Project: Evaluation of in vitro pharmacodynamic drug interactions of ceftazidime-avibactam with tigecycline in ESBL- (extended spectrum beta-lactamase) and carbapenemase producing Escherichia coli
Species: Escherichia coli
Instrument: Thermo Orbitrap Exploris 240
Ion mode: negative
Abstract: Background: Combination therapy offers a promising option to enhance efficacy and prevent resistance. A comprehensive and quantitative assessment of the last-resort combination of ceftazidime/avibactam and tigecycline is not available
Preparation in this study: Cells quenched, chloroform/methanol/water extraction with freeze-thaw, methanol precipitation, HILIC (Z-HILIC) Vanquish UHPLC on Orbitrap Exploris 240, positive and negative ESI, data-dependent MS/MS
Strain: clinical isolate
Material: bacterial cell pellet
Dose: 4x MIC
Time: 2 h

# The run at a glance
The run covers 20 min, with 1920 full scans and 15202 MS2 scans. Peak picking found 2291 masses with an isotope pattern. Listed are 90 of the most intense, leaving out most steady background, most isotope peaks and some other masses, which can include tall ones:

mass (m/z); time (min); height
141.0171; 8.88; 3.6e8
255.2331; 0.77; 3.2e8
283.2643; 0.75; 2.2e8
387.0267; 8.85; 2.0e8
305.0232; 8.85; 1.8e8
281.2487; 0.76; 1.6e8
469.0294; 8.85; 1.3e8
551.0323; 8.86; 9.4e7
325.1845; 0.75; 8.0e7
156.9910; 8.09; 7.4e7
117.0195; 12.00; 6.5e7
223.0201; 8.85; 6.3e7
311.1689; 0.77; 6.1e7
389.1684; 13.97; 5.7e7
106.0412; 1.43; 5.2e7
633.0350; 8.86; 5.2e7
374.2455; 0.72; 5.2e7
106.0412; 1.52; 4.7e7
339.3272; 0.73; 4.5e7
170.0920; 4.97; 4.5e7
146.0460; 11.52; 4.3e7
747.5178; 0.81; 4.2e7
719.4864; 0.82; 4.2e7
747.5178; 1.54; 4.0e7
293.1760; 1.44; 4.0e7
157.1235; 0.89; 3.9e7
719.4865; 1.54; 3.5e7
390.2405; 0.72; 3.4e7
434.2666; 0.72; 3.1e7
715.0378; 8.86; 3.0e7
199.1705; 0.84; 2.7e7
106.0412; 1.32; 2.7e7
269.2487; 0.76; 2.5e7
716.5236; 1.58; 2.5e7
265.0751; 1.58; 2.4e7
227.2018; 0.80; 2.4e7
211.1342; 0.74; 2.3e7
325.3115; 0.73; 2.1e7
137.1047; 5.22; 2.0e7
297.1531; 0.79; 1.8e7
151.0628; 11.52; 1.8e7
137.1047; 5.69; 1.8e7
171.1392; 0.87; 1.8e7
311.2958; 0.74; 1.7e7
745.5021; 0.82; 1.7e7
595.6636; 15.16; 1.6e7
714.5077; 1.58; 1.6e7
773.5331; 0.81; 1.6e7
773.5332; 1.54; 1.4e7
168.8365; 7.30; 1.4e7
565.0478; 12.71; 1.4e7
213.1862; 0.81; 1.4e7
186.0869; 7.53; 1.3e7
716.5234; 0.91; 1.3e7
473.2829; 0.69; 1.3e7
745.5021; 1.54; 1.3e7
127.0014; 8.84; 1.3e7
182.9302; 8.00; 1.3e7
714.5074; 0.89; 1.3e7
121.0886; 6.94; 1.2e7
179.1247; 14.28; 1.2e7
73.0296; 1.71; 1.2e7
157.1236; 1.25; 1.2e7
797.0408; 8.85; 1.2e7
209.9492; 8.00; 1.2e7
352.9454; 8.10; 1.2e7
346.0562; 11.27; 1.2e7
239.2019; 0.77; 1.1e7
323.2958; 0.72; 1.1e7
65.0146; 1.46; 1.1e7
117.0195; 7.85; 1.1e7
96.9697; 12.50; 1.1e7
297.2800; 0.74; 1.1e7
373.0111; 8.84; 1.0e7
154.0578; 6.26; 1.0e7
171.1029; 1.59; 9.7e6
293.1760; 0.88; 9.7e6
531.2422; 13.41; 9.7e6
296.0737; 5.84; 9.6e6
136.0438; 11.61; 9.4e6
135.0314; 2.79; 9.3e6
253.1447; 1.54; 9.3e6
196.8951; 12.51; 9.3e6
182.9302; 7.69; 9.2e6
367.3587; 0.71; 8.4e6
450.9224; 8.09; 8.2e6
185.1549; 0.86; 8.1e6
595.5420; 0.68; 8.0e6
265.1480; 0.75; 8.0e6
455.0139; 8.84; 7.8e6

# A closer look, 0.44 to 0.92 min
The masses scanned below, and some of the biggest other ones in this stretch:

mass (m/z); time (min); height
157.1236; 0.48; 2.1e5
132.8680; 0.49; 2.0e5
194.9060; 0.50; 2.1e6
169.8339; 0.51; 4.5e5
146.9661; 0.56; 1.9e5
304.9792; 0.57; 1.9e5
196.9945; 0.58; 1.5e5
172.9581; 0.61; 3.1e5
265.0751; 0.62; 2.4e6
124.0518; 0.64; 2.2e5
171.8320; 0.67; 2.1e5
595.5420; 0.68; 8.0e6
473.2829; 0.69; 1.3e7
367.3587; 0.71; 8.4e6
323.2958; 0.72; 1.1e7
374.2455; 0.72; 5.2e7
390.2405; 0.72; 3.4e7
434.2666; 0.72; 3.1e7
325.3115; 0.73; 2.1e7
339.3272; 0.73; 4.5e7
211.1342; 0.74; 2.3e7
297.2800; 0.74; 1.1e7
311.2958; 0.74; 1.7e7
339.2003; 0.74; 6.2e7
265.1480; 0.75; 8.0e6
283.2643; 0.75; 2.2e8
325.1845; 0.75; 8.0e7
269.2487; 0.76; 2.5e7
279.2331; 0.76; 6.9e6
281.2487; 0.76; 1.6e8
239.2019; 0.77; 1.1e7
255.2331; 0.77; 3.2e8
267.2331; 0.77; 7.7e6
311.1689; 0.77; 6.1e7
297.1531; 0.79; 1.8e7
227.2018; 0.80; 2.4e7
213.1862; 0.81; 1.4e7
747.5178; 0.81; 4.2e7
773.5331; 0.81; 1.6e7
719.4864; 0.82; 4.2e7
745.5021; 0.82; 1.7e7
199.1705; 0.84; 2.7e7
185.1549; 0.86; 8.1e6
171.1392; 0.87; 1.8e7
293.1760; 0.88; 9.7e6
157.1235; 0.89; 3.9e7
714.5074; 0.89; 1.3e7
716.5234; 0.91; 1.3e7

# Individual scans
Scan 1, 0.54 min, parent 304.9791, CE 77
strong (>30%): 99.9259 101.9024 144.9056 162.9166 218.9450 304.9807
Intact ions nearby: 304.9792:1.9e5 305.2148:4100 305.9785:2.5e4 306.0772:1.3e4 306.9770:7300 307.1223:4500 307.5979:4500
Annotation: Likely inorganic or metal-containing ion. (p = 0.80)

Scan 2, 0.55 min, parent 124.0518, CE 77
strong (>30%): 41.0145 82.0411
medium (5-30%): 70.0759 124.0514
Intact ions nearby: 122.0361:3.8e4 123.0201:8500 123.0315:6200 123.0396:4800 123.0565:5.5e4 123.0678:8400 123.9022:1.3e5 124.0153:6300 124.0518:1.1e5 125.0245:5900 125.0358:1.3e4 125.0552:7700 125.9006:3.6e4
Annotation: Likely formula C5H7N3O ([M-H]-, ion C5H6N3O-). (p = 0.87) The spectrum may be mixed.
Fragment ions:
124.0514 C5H6N3O- (precursor)
82.0411 C3H4N3- loss of C2H2O

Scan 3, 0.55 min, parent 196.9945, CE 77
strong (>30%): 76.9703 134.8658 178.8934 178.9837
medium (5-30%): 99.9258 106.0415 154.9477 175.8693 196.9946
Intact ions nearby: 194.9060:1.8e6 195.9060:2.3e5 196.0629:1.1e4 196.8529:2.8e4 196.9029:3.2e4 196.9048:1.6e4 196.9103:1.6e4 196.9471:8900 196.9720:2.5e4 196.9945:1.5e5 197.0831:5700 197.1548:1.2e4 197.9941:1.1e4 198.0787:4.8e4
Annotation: Likely inorganic or metal-containing ion. (p = 0.80)

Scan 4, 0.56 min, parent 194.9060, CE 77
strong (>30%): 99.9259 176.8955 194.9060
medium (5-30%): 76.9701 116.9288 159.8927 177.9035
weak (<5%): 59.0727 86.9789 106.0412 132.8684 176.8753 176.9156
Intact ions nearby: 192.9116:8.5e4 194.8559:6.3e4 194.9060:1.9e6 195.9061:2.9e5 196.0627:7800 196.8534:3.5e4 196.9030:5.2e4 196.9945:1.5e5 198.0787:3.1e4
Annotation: Likely inorganic or metal-containing ion. (p = 0.80)

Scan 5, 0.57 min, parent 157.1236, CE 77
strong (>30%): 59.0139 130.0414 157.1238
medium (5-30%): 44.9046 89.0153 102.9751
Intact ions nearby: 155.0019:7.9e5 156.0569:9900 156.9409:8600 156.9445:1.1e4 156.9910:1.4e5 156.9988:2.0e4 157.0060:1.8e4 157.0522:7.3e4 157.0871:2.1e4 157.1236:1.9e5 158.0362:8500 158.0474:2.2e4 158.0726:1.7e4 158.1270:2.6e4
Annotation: Likely formula C9H18O2 ([M-H]-, ion C9H17O2-). (p = 0.84) The spectrum may be mixed.
Ranked candidates for C9H18O2 [M-H]-:
Heptyl acetate, CCCCCCCOC(C)=O (0.28)
something else (0.72)
Fragment ions:
157.1238 C9H17O2- (precursor)
59.0139 C2H3O2- loss of C7H14

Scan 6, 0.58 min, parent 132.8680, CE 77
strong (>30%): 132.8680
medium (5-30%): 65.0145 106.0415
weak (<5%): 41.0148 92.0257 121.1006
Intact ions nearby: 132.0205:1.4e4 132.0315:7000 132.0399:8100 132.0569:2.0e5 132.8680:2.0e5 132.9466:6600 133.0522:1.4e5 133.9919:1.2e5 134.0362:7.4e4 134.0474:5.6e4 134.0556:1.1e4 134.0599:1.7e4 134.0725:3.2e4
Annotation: Unknown.

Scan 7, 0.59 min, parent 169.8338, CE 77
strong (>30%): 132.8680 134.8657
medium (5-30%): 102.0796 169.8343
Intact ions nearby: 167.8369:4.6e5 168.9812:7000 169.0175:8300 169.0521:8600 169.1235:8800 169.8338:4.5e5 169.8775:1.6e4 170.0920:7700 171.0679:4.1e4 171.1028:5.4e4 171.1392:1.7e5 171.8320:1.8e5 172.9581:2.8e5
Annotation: Likely inorganic or metal-containing ion. A better scan would help confirm this. (p = 0.78)

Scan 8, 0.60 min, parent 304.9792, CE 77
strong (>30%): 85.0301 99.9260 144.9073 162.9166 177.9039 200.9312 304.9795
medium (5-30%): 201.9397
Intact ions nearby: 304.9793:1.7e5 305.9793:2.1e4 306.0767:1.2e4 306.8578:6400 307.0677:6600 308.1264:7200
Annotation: Likely inorganic or metal-containing ion. (p = 0.80)

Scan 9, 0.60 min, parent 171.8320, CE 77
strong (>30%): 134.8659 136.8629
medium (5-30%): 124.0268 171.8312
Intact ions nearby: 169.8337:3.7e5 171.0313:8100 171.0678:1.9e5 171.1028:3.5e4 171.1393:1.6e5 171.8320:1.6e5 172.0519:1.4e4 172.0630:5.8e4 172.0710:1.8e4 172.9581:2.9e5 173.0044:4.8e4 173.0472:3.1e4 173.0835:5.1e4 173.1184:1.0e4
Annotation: Likely inorganic or metal-containing ion. A better scan would help confirm this. (p = 0.78)

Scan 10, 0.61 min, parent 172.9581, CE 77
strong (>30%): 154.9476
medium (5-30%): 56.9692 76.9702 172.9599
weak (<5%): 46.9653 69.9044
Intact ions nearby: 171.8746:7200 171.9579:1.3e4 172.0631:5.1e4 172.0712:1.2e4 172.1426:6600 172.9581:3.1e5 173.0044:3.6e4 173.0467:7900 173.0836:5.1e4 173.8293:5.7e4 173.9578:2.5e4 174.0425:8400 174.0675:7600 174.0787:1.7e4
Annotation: Likely inorganic or metal-containing ion. (p = 0.65)

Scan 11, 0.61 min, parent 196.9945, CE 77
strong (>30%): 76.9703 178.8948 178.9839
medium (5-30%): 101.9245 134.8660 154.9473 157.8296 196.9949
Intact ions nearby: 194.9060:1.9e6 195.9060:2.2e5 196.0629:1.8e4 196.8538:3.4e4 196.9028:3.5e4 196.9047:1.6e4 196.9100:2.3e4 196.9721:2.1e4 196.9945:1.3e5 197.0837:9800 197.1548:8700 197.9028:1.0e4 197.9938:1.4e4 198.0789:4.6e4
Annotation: Likely inorganic or metal-containing ion. (p = 0.80) The spectrum may be mixed.

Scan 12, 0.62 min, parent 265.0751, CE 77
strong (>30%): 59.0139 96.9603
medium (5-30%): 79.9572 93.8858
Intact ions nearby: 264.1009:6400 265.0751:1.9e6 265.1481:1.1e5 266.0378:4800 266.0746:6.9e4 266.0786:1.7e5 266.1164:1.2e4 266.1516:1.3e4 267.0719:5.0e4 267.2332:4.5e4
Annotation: Best ion formula, uncertain: C10H17O6S-. A better scan would help confirm this. (p = 0.83).
Fragment ions:
96.9603 HO4S-
59.0139 C2H3O2-

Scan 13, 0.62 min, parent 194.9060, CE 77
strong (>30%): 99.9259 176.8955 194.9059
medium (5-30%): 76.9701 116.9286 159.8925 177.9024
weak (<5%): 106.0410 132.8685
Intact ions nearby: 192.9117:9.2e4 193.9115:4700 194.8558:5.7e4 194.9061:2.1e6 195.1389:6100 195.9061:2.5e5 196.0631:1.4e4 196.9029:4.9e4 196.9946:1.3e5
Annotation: Likely inorganic or metal-containing ion. (p = 0.80)

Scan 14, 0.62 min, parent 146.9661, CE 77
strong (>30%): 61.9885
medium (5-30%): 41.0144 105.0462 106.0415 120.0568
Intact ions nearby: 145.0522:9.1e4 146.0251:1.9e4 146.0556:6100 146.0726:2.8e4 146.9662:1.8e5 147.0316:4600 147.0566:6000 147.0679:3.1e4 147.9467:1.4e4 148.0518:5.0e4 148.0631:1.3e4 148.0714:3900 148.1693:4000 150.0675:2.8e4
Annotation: Not annotated.

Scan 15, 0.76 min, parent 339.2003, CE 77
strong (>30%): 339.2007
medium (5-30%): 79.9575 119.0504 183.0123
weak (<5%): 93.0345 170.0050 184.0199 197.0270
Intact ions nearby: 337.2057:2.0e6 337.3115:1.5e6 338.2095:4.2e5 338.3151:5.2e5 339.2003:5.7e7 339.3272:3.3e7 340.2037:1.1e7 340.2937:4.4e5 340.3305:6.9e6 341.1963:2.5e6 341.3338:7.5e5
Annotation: Probably not a sample metabolite as such: calcium adduct ion, CaC13H35N2O3S-. (p = 0.50)

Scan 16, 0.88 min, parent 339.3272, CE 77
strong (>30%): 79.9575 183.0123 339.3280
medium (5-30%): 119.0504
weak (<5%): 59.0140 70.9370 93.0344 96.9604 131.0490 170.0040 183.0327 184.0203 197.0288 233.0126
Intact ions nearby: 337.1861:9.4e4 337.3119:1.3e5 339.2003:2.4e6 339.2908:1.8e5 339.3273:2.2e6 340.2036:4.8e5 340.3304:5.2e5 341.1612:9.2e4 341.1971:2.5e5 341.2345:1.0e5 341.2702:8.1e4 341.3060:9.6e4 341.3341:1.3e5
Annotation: Best ion formula, uncertain: C22H43O2-. The spectrum may be mixed.

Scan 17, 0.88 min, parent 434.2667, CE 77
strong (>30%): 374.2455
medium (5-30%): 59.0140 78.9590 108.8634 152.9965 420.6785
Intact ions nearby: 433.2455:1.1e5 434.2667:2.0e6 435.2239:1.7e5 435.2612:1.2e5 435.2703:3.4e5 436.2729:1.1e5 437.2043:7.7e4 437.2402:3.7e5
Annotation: Best ion formula, uncertain: C23H36N3O5-. A better scan would help confirm this. (p = 0.87).
Fragment ions:
374.2455 C21H32N3O3- loss of C2H4O2
59.0140 C2H3O2-

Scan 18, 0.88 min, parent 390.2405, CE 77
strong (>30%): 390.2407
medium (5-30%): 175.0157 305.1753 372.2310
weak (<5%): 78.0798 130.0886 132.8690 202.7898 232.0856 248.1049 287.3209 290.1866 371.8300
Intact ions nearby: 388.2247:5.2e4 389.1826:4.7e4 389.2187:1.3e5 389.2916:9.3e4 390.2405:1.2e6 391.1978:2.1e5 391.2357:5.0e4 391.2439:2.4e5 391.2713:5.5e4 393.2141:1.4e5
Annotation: Likely formula C21H33N3O4 ([M-H]-, ion C21H32N3O4-).

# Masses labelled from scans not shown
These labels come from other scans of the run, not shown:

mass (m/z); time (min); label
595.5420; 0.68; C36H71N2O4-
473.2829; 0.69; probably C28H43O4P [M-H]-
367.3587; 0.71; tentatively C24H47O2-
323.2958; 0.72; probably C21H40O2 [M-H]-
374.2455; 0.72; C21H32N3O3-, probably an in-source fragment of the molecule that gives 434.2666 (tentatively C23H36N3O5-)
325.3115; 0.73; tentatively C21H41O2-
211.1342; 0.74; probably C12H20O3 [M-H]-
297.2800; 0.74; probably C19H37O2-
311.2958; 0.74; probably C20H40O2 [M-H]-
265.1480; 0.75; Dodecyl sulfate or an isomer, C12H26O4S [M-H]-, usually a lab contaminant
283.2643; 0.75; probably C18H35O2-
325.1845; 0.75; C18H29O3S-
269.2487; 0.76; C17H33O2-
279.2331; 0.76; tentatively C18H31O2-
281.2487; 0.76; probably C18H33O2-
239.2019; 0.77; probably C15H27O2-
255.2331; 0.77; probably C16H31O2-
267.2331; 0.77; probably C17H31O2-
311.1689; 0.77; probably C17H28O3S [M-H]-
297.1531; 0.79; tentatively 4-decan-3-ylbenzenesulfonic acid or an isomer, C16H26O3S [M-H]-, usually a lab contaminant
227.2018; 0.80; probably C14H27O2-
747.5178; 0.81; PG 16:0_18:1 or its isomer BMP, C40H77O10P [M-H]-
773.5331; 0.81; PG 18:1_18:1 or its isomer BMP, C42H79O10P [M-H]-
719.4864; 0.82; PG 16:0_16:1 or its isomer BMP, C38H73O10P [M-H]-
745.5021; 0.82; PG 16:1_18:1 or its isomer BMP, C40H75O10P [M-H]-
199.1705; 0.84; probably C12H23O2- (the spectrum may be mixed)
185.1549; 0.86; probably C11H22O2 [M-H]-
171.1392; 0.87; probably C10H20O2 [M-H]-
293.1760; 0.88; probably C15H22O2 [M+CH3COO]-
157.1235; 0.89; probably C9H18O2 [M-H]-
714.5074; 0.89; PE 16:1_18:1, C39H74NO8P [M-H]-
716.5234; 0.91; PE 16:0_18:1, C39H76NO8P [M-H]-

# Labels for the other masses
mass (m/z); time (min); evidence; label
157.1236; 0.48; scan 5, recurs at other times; probably C9H18O2 [M-H]- (the spectrum may be mixed) (perhaps background, or a peak's tail)
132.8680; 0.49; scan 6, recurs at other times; no label (perhaps background, or a peak's tail)
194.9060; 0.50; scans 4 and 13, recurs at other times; probably an inorganic or metal-containing ion (perhaps background, or a peak's tail)
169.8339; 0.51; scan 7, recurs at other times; probably an inorganic or metal-containing ion (perhaps background, or a peak's tail)
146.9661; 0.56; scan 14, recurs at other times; no label (perhaps background, or a peak's tail)
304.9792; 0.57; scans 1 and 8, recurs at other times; probably an inorganic or metal-containing ion (perhaps background, or a peak's tail)
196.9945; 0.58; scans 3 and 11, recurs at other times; probably an inorganic or metal-containing ion (perhaps background, or a peak's tail)
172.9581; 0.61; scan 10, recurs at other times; probably an inorganic or metal-containing ion (perhaps background, or a peak's tail)
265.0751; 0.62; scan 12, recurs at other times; tentatively C10H17O6S- (perhaps background, or a peak's tail)
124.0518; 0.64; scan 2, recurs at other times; probably C5H7N3O [M-H]- (the spectrum may be mixed) (perhaps background, or a peak's tail)
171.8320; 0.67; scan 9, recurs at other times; probably an inorganic or metal-containing ion (perhaps background, or a peak's tail)
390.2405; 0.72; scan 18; probably C21H33N3O4 [M-H]-
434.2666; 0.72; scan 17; tentatively C23H36N3O5-
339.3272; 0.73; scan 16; tentatively C22H43O2- (the spectrum may be mixed)
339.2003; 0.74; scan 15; probably a calcium adduct ion
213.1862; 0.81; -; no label